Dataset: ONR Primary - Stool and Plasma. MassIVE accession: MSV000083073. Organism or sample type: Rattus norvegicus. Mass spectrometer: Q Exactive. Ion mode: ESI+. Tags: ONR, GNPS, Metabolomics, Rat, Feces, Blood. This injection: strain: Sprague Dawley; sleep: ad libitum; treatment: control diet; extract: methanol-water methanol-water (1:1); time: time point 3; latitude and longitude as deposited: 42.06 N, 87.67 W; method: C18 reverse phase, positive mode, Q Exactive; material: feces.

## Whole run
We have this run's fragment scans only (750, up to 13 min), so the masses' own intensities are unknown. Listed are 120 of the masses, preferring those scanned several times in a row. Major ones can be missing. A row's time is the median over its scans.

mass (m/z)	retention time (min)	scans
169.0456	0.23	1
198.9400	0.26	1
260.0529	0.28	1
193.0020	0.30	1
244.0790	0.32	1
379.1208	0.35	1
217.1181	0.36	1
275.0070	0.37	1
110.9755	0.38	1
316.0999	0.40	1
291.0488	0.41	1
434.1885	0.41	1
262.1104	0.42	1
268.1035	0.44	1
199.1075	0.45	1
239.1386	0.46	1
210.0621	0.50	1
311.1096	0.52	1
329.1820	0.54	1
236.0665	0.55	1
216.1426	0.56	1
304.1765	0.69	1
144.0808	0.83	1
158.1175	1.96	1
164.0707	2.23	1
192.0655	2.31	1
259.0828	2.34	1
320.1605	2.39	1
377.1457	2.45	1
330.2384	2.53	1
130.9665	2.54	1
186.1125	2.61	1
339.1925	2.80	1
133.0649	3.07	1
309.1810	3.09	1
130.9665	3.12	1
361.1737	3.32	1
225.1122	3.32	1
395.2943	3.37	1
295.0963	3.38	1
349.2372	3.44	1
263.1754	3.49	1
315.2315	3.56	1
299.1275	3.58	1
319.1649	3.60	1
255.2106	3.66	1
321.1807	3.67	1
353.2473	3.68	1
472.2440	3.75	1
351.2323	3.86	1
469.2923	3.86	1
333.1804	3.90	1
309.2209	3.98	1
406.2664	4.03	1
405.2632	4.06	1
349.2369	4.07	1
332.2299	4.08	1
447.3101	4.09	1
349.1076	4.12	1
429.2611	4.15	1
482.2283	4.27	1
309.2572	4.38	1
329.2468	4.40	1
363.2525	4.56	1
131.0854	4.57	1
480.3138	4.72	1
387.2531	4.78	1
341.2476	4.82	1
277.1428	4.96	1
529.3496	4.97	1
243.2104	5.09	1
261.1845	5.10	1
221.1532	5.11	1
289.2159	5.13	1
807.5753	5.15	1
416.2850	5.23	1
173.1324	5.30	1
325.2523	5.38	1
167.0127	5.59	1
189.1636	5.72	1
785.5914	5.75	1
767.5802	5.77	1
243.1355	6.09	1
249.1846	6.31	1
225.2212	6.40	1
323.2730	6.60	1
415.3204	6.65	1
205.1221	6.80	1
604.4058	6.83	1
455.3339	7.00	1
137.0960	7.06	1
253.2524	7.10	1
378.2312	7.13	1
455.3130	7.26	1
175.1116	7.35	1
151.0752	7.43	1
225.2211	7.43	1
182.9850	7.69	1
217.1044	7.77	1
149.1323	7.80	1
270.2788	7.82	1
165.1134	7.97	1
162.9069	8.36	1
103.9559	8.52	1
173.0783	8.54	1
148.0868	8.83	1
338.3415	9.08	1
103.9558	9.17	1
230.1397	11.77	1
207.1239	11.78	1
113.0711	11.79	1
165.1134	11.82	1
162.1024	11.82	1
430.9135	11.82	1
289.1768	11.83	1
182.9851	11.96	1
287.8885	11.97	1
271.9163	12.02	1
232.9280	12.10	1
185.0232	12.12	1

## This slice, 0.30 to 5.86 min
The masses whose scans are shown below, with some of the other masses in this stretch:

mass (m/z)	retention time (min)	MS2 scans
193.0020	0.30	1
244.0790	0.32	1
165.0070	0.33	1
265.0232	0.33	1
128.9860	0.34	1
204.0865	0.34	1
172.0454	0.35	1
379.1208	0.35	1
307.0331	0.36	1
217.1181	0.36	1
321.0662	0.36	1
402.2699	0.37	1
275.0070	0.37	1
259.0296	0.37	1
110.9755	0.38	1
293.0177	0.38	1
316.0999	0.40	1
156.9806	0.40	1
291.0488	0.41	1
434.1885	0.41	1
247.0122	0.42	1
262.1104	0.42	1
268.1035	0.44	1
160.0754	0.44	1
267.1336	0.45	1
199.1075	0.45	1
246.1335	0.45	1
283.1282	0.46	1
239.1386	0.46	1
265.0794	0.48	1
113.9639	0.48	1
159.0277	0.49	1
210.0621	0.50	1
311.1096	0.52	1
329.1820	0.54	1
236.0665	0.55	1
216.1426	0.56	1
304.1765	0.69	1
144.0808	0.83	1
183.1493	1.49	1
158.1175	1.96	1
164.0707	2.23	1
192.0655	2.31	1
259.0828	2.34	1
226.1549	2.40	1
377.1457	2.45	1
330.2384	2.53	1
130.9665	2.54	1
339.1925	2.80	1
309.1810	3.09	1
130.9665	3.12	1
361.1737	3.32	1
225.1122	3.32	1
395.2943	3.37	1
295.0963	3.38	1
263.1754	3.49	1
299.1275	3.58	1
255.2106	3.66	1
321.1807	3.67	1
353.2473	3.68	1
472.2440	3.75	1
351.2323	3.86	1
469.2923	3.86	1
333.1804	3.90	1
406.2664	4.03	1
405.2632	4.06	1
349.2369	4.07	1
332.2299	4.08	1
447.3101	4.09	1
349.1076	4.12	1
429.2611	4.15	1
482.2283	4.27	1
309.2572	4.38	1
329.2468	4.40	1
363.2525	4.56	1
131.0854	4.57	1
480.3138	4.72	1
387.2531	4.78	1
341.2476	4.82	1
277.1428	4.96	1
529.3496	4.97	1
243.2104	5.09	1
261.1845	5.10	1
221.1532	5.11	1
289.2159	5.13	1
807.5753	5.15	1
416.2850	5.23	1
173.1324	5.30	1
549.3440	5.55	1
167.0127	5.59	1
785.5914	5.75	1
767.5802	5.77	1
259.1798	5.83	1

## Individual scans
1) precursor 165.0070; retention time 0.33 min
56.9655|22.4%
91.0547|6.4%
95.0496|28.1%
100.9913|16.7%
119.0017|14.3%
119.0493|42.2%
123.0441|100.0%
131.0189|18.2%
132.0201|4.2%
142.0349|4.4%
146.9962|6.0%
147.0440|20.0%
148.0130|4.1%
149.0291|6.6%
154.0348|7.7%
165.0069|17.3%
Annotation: Precursor loses H2S to 131.0189, CH2O2 to 119.0017, CH2O2 + H2O to 100.9913. Formula: undetermined. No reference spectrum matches.

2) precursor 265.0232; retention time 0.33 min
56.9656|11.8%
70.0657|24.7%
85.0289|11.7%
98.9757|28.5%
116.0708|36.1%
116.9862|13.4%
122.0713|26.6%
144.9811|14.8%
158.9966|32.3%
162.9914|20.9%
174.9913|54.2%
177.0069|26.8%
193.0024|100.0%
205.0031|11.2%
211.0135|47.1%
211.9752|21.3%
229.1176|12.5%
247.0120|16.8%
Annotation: Reads as calcium adduct ion (CaC7H13O8+). A better scan would help confirm this. (p = 0.95)

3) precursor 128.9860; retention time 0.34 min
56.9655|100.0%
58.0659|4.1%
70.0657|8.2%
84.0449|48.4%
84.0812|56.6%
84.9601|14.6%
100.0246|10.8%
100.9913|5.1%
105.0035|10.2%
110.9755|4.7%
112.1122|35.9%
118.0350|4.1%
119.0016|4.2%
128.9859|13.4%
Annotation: Formula: undetermined. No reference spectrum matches.

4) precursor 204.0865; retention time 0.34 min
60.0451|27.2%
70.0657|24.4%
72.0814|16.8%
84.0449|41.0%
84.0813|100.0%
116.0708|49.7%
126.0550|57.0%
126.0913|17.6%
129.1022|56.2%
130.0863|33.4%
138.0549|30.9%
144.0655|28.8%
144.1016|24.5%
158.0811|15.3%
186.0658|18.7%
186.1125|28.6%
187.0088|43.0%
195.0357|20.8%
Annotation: C8H14NO5+; most likely C8H13NO5 as [M+H]+. No structure assigned. (p = 0.86).
Chance of each structure for C8H13NO5 [M+H]+: N2-Acetyl-aminoadipate, CC(=O)NC(CCCC(=O)O)C(=O)O, p=10%; other, p=90%
Peak assignments: 158.0811 C7H12NO3+ (CH2O2 lost); 144.0655 C6H10NO3+ (C2H4O2 lost); 138.0549 C7H8NO2+; 130.0863 C6H12NO2+ (C2H2O3 lost); 126.0913 C7H12NO+ (CH2O4 lost); 126.0550 C6H8NO2+ (C2H6O3 lost); 116.0708 C5H10NO2+ (C3H4O3 lost); 84.0813 C5H10N+ (C3H4O5 lost); 84.0449 C4H6NO+ (C4H8O4 lost); 72.0814 C4H10N+ (C4H4O5 lost); 70.0657 C4H8N+ (C4H6O5 lost); 60.0451 C2H6NO+ (C6H8O4 lost)

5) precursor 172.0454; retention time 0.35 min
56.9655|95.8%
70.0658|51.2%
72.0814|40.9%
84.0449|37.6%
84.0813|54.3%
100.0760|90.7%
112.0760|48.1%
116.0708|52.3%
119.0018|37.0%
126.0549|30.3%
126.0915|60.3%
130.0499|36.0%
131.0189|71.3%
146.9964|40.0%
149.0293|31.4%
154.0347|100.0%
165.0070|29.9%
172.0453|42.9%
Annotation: Precursor loses H2O to 154.0347. Formula: undetermined. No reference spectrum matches.

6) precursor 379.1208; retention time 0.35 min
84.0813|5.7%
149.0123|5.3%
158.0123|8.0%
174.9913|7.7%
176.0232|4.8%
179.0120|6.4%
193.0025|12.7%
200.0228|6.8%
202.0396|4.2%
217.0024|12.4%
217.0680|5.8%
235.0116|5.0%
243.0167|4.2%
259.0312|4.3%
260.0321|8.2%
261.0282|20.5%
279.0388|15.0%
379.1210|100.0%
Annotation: Precursor loses C6H10O5 to 217.0680. Low-mass fragments fit 84.0813 C5H10N+. Commonly read as 84.0813 (lysine or pipecolate immonium), though other structures fit. Formula: undetermined. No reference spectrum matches.

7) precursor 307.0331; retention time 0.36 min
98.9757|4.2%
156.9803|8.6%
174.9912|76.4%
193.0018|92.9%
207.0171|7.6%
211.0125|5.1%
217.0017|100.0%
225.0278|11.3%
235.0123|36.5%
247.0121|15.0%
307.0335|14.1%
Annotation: Precursor loses C2H4O2 to 247.0121, C5H8O4 to 174.9912. Formula: undetermined. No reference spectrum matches.

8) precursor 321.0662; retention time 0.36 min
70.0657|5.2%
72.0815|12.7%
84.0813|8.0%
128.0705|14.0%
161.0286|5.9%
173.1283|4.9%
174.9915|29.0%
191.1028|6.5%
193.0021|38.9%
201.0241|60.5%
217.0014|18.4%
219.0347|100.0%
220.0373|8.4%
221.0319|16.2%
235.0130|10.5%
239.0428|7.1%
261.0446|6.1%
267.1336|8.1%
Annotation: Low-mass fragments fit 128.0705 C6H10NO2+, 84.0813 C5H10N+, 70.0657 C4H8N+. Formula: undetermined. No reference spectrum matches.

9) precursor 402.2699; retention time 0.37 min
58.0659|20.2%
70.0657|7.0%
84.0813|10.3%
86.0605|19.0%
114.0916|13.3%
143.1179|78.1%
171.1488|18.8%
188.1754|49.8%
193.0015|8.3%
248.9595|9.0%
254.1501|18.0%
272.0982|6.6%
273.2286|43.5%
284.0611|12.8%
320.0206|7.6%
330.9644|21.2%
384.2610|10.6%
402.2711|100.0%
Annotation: C18H36N5O5+; most likely C18H35N5O5 as [M+H]+. No structure assigned. A better scan would help confirm this. (p = 0.75).
Peak assignments: 402.2711 C18H36N5O5+ (precursor); 384.2610 C18H34N5O4+ (H2O lost); 273.2286 C13H29N4O2+ (C5H7NO3 lost); 254.1501 C12H20N3O3+ (C6H16N2O2 lost); 188.1754 C9H22N3O+; 171.1488 C9H19N2O+; 143.1179 C7H15N2O+; 114.0916 C6H12NO+; 86.0605 C4H8NO+; 84.0813 C5H10N+; 70.0657 C4H8N+; 58.0659 C3H8N+

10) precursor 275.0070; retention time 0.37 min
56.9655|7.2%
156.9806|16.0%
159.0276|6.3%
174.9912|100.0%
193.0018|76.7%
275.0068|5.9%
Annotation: Reads as metal adduct ion. A better scan would help confirm this. (p = 0.87)

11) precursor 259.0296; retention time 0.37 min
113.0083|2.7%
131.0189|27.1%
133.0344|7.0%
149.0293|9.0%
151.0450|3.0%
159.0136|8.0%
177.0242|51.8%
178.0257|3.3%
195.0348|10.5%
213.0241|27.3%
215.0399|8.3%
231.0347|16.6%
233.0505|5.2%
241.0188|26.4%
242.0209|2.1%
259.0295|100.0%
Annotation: Precursor loses H2O to 241.0188, CO to 231.0347, CO2 to 215.0399, CH2O2 to 213.0241. Formula: undetermined. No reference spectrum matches.

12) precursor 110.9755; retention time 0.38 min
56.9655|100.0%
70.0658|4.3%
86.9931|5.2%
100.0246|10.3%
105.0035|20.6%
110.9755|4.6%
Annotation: Reads as calcium adduct ion (CaC3H3O2+). (p = 0.53)

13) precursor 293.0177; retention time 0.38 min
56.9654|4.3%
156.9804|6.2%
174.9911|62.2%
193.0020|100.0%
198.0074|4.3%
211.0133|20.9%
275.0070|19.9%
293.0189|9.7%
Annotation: Reads as metal adduct ion. (p = 0.62)

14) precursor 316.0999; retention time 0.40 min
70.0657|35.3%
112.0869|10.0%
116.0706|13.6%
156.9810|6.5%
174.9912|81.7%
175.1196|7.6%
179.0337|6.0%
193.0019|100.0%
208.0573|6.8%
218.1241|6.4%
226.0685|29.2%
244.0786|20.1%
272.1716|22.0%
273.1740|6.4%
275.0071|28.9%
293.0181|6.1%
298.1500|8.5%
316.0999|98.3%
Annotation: Composition C11H19NNaO8+; not identified further. Much of the strong signal is not assigned to this ion.

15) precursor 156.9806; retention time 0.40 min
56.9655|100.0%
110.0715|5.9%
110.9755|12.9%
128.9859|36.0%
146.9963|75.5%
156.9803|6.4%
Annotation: Precursor loses CO to 128.9859, CH2O2 to 110.9755. Formula: undetermined. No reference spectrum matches.

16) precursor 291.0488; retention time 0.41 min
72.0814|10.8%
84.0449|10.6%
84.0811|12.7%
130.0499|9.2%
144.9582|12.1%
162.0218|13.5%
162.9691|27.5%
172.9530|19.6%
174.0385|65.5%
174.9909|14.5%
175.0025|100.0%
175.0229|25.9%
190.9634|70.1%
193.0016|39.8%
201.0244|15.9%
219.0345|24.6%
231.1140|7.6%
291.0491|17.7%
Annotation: C10H12KN4O4+; most likely C10H12N4O4 as [M+K]+. No structure assigned. This ion alone may not settle the call. (p = 0.86).
Peak assignments: 291.0491 C10H12KN4O4+ (precursor); 193.0016 C6H6KN2O3+ (C4H6N2O lost); 174.9909 C6H4KN2O2+ (C4H8N2O2 lost); 174.0385 C4H6N4O4+•; 130.0499 C5H8NO3+ (C5H4KN3O lost); 84.0811 C5H10N+; 84.0449 C4H6NO+; 72.0814 C4H10N+

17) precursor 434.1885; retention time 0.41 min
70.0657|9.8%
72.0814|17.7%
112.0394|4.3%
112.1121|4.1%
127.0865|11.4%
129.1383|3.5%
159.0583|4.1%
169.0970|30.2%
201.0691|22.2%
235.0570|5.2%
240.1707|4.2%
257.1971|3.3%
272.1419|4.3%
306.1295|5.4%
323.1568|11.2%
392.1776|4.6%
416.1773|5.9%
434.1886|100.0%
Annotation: C17H32N5O4S2+; most likely C17H31N5O4S2 as [M+H]+. No structure assigned. (p = 0.87).
Peak assignments: 434.1886 C17H32N5O4S2+ (precursor); 323.1568 C12H27N4O2S2+ (C5H5NO2 lost); 257.1971 C12H25N4O2+ (C5H7NO2S2 lost); 240.1707 C12H22N3O2+ (C5H10N2O2S2 lost); 169.0970 C8H13N2O2+; 159.0583 C6H11N2OS+; 129.1383 C7H17N2+; 127.0865 C6H11N2O+; 112.1121 C7H14N+; 112.0394 C5H6NO2+; 72.0814 C4H10N+; 70.0657 C4H8N+

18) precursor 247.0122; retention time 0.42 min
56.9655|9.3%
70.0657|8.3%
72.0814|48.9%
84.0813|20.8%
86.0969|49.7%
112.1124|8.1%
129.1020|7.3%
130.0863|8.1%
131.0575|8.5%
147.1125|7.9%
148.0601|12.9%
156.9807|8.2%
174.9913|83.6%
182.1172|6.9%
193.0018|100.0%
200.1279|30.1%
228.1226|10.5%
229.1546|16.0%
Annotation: Reads as calcium adduct ion (CaC7H11O7+). A better scan would help confirm this. (p = 0.84)

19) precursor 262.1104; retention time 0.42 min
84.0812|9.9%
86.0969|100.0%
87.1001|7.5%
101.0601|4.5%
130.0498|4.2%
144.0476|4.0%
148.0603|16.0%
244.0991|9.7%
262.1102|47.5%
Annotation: Best ion formula, uncertain: C11H20NO4S+. A better scan would help confirm this. (p = 0.72).
Peak assignments: 262.1102 C11H20NO4S+ (precursor); 148.0603 C5H10NO4+ (C6H10S lost); 144.0476 C6H10NOS+ (C5H10O3 lost); 130.0498 C5H8NO3+ (C6H12OS lost); 101.0601 C5H9O2+ (C6H11NO2S lost); 86.0969 C5H12N+ (C6H8O4S lost); 84.0812 C5H10N+ (C6H10O4S lost)

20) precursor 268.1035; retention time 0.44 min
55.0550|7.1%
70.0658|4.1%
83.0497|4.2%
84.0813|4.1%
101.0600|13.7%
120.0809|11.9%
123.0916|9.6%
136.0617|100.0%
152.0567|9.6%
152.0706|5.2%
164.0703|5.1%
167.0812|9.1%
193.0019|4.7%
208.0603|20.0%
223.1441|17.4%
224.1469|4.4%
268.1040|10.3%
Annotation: [M+H]+ of C10H13N5O4; probably Adenosine, Nc1ncnc2c1ncn2C1OC(CO)C(O)C1O or a near isomer. A better scan would help confirm this. (p = 0.76).
Chance of each structure for C10H13N5O4 [M+H]+: Adenosine, Nc1ncnc2c1ncn2C1OC(CO)C(O)C1O, p=43%; other, p=57%
Peak assignments: 268.1040 C10H14N5O4+ (precursor); 167.0812 C8H11N2O2+ (C2H3N3O2 lost); 152.0706 C8H10NO2+ (C2H4N4O2 lost); 152.0567 C5H6N5O+ (C5H8O3 lost); 136.0617 C5H6N5+ (C5H8O4 lost); 123.0916 C7H11N2+ (C3H3N3O4 lost); 120.0809 C8H10N+ (C2H4N4O4 lost); 101.0600 C5H9O2+ (C5H5N5O2 lost); 84.0813 C5H10N+ (C5H4N4O4 lost); 83.0497 C5H7O+ (C5H7N5O3 lost); 70.0658 C4H8N+ (C6H6N4O4 lost); 55.0550 C4H7+

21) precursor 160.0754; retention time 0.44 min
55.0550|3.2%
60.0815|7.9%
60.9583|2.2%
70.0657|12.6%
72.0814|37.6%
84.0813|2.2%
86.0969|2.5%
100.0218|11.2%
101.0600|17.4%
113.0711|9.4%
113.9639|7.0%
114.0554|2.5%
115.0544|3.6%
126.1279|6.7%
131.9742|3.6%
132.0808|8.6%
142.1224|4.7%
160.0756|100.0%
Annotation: C10H10NO+; most likely C10H9NO as [M+H]+. No structure assigned.

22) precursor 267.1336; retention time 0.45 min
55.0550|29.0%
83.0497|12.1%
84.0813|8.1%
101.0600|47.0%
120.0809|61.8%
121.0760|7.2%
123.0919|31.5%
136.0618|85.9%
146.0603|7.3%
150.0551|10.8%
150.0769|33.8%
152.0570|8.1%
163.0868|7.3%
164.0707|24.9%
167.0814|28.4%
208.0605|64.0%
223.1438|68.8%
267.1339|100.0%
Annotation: Best ion formula, uncertain: C13H19N2O4+. A better scan would help confirm this. (p = 0.81).
Peak assignments: 267.1339 C13H19N2O4+ (precursor); 223.1438 C12H19N2O2+ (CO2 lost); 208.0605 C10H10NO4+ (C3H9N lost); 167.0814 C8H11N2O2+ (C5H8O2 lost); 164.0707 C9H10NO2+ (C4H9NO2 lost); 163.0868 C9H11N2O+ (C4H8O3 lost); 150.0769 C5H12NO4+ (C8H7N lost); 150.0551 C8H8NO2+ (C5H11NO2 lost); 146.0603 C9H8NO+ (C4H11NO3 lost); 123.0919 C7H11N2+ (C6H8O4 lost); 121.0760 C7H9N2+ (C6H10O4 lost); 120.0809 C8H10N+ (C5H9NO4 lost); 101.0600 C5H9O2+ (C8H10N2O2 lost); 84.0813 C5H10N+ (C8H9NO4 lost); 83.0497 C5H7O+ (C8H12N2O3 lost); 55.0550 C4H7+

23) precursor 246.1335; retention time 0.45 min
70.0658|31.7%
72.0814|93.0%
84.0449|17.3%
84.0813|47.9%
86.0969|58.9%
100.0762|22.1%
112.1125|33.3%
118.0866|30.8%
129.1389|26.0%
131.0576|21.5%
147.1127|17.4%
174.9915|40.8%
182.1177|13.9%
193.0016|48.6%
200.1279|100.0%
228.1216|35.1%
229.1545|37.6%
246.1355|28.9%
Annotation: C11H20NO5+; most likely C11H19NO5 as [M+H]+. No structure assigned. (p = 0.83). Class: Carboxylic acids and derivatives.
Peak assignments: 246.1355 C11H20NO5+ (precursor); 200.1279 C10H18NO3+ (CH2O2 lost); 182.1177 C10H16NO2+ (CH2O2 + H2O lost); 118.0866 C5H12NO2+ (C6H8O3 lost); 112.1125 C7H14N+ (C4H6O5 lost); 100.0762 C5H10NO+ (C6H10O4 lost); 86.0969 C5H12N+ (C6H8O5 lost); 84.0813 C5H10N+ (C6H10O5 lost); 84.0449 C4H6NO+ (C7H14O4 lost); 72.0814 C4H10N+ (C7H10O5 lost); 70.0658 C4H8N+ (C7H12O5 lost)

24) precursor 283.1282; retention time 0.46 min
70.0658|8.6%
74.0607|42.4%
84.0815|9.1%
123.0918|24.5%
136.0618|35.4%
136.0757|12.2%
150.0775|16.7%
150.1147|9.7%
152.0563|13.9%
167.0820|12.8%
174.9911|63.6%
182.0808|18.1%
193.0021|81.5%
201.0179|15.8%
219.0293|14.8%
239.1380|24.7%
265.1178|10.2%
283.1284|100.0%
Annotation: Composition C13H19N2O5+; not identified further. A better scan would help confirm this.

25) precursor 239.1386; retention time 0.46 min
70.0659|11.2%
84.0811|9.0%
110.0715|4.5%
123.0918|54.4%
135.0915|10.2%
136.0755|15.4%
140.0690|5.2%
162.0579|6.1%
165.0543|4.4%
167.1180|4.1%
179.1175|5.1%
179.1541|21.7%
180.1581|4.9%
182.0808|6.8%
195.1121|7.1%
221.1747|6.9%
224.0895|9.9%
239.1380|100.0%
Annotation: C12H19N2O3+; most likely C12H18N2O3 as [M+H]+. No structure assigned. (p = 0.81).
Chance of each structure for C12H18N2O3 [M+H]+: NCCCNC(Cc1ccc(O)cc1)C(=O)O, p=37%; other, p=63%
Peak assignments: 239.1380 C12H19N2O3+ (precursor); 195.1121 C10H15N2O2+ (C2H4O lost); 182.0808 C9H12NO3+ (C3H7N lost); 179.1175 C10H15N2O+ (C2H4O2 lost); 167.1180 C9H15N2O+ (C3H4O2 lost); 165.0543 C9H9O3+ (C3H10N2 lost); 136.0755 C8H10NO+ (C4H9NO2 lost); 135.0915 C8H11N2+ (C4H8O3 lost); 123.0918 C7H11N2+ (C5H8O3 lost); 84.0811 C5H10N+ (C7H9NO3 lost); 70.0659 C4H8N+ (C8H11NO3 lost)

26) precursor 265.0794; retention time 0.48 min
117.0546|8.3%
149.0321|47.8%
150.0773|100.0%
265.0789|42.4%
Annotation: [M+Na]+ of C10H14N2O5, probably Thymidine, Cc1cn(C2CC(O)C(CO)O2)c(=O)[nH]c1=O. (p = 0.70).
Chance of each structure for C10H14N2O5 [M+Na]+: Thymidine, Cc1cn(C2CC(O)C(CO)O2)c(=O)[nH]c1=O, p=70%; CC=C1C(=O)NC(=O)N1C1CC(O)C(CO)O1, p=4%; CC(=O)C1=NC(=O)N(C2CC(O)C(CO)O2)C1, p=4%; other, p=22%
Peak assignments: 265.0789 C10H14N2NaO5+ (precursor); 149.0321 C5H6N2NaO2+ (C5H8O3 lost); 117.0546 C5H9O3+ (piece *C1CC(O)C(CO)O1)

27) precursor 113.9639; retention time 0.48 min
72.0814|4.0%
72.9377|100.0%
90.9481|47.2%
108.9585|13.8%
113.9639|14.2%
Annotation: Reads as iron adduct ion (FeC2H4NO+). (p = 0.97)

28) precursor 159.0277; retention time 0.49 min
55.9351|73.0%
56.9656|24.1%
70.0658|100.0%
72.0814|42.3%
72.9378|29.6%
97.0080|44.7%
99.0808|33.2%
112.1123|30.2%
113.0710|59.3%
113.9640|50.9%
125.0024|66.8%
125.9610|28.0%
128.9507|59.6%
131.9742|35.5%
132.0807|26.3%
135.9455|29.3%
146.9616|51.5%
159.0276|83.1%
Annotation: Reads as inorganic or metal-containing ion. (p = 0.80)

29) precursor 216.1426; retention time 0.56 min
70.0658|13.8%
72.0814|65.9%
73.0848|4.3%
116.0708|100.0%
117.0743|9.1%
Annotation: [M+H]+ of C10H18N2O3; probably Valylproline, CC(C)C(N)C(=O)N1CCCC1C(=O)O or a near isomer. What was isolated is the M+1 isotope of that ion. (p = 0.71)

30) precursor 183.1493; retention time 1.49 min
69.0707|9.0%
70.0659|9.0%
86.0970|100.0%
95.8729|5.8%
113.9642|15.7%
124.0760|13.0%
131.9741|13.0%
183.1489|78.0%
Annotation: C10H19N2O+; most likely C10H18N2O as [M+H]+. No structure assigned. (p = 0.82).
Peak assignments: 183.1489 C10H19N2O+ (precursor); 124.0760 C7H10NO+ (C3H9N lost); 86.0970 C5H12N+ (C5H7NO lost); 70.0659 C4H8N+ (C6H11NO lost); 69.0707 C5H9+ (C5H10N2O lost)

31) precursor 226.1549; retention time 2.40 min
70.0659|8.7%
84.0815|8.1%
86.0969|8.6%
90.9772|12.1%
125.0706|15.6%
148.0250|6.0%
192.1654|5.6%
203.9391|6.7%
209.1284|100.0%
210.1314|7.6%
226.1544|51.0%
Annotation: C11H20N3O2+; most likely C11H19N3O2 as [M+H]+. No structure assigned. (p = 0.86).
Chance of each structure for C11H19N3O2 [M+H]+: NCCCCC1NC(=O)C2CCCN2C1=O, p=35%; other, p=65%
Peak assignments: 226.1544 C11H20N3O2+ (precursor); 209.1284 C11H17N2O2+ (NH3 lost); 125.0706 C6H9N2O+ (C5H11NO lost); 86.0969 C5H12N+ (C6H8N2O2 lost); 84.0815 C5H10N+ (C6H10N2O2 lost); 70.0659 C4H8N+ (C7H12N2O2 lost)

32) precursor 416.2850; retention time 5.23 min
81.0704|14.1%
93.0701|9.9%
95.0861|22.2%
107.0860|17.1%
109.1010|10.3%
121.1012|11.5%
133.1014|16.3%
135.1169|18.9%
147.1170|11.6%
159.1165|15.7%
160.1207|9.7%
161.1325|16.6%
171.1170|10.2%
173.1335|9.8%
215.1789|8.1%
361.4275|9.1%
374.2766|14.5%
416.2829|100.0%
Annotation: [M+Na]+ of C24H40O4; probably ChenoDeoxyCholic acid, CC(CCC(=O)O)C1CCC2C3C(O)CC4CC(O)CCC4(C)C3CCC12C or a near isomer. (p = 0.78) Class: Steroids and steroid derivatives. What was isolated is the M+1 isotope of that ion.

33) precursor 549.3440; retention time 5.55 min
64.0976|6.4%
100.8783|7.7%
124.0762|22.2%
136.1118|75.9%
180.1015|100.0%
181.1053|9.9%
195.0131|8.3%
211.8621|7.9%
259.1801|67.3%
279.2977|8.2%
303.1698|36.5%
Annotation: Low-mass fragments fit 136.1118 C9H14N+, 124.0762 C7H10NO+. Formula: undetermined. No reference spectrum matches.

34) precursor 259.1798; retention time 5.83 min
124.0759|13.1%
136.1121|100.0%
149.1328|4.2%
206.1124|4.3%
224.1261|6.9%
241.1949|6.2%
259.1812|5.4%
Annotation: Formula candidates: C16H23N2O+, score 0.59. The first would be C16H22N2O as [M+H]+. Assuming C16H23N2O+: fragments: 149.1328 C11H17+, 136.1121 C9H14N+, 124.0759 C7H10NO+. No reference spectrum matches.

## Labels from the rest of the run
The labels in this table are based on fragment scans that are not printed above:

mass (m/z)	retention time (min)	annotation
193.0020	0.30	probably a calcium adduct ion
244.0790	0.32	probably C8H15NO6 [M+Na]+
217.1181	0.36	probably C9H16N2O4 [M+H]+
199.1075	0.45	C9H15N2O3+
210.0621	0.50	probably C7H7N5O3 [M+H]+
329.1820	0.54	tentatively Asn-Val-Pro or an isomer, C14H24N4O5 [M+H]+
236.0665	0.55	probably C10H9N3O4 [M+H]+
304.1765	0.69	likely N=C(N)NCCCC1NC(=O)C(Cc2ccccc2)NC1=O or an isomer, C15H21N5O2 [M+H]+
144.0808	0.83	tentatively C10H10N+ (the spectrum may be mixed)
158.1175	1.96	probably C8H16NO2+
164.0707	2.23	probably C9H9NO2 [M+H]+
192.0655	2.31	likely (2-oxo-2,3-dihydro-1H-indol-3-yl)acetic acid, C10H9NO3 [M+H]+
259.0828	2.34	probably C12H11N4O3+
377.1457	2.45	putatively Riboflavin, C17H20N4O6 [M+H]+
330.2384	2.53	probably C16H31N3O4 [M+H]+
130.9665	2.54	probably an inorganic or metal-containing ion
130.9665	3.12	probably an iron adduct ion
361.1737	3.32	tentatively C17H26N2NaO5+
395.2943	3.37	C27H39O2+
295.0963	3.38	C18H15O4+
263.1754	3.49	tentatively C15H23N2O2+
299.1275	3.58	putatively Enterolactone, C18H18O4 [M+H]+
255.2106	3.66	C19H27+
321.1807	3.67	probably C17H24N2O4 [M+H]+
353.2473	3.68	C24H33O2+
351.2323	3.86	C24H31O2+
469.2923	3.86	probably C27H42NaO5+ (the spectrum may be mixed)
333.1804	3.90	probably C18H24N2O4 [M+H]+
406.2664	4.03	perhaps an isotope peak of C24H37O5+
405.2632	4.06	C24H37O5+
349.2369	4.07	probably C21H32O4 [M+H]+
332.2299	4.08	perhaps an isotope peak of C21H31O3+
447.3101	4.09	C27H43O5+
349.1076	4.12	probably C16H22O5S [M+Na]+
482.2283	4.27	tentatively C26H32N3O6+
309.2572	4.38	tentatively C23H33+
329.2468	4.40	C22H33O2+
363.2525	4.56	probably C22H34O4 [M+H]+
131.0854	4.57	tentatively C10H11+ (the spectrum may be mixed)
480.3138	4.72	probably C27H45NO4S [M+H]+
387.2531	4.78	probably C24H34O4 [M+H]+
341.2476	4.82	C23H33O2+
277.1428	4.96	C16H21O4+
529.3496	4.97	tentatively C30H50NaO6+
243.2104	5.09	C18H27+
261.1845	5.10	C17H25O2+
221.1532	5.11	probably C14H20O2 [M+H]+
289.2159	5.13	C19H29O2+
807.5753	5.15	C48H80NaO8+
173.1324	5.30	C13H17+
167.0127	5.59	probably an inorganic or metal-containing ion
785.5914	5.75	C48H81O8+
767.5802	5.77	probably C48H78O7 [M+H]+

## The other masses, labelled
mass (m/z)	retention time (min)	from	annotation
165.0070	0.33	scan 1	unlabelled
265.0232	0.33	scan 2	probably a calcium adduct ion
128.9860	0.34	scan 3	unlabelled
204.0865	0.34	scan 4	probably C8H13NO5 [M+H]+
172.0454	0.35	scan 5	unlabelled
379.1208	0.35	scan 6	unlabelled
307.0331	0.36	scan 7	unlabelled
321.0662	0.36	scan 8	unlabelled
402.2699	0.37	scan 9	probably C18H35N5O5 [M+H]+
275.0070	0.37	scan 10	probably a metal adduct ion
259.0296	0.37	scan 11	unlabelled
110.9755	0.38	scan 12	probably a calcium adduct ion
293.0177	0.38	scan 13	probably a metal adduct ion
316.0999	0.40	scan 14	probably C11H19NNaO8+ (the spectrum may be mixed)
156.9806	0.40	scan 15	unlabelled
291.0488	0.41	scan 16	probably C10H12N4O4 [M+K]+
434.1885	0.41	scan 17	probably C17H31N5O4S2 [M+H]+
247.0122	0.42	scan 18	probably a calcium adduct ion
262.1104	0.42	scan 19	tentatively C11H20NO4S+
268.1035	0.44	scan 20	likely Adenosine or an isomer, C10H13N5O4 [M+H]+
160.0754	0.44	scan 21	probably C10H9NO [M+H]+
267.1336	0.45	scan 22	tentatively C13H19N2O4+
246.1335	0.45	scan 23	probably C11H19NO5 [M+H]+
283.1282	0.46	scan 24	probably C13H19N2O5+
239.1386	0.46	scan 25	probably C12H18N2O3 [M+H]+
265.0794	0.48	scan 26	likely Thymidine, C10H14N2O5 [M+Na]+
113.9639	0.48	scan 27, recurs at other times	probably an iron adduct ion (perhaps background, or a peak's tail)
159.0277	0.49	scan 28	probably an inorganic or metal-containing ion
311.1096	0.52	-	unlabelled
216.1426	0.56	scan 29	perhaps an isotope peak of C10H19N2O3+
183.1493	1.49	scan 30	probably C10H18N2O [M+H]+
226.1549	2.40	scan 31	probably C11H19N3O2 [M+H]+
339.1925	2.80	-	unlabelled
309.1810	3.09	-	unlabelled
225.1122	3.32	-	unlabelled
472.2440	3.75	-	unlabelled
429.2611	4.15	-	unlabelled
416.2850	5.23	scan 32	perhaps an isotope peak of C24H40NaO4+
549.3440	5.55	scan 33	unlabelled
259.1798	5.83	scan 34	unlabelled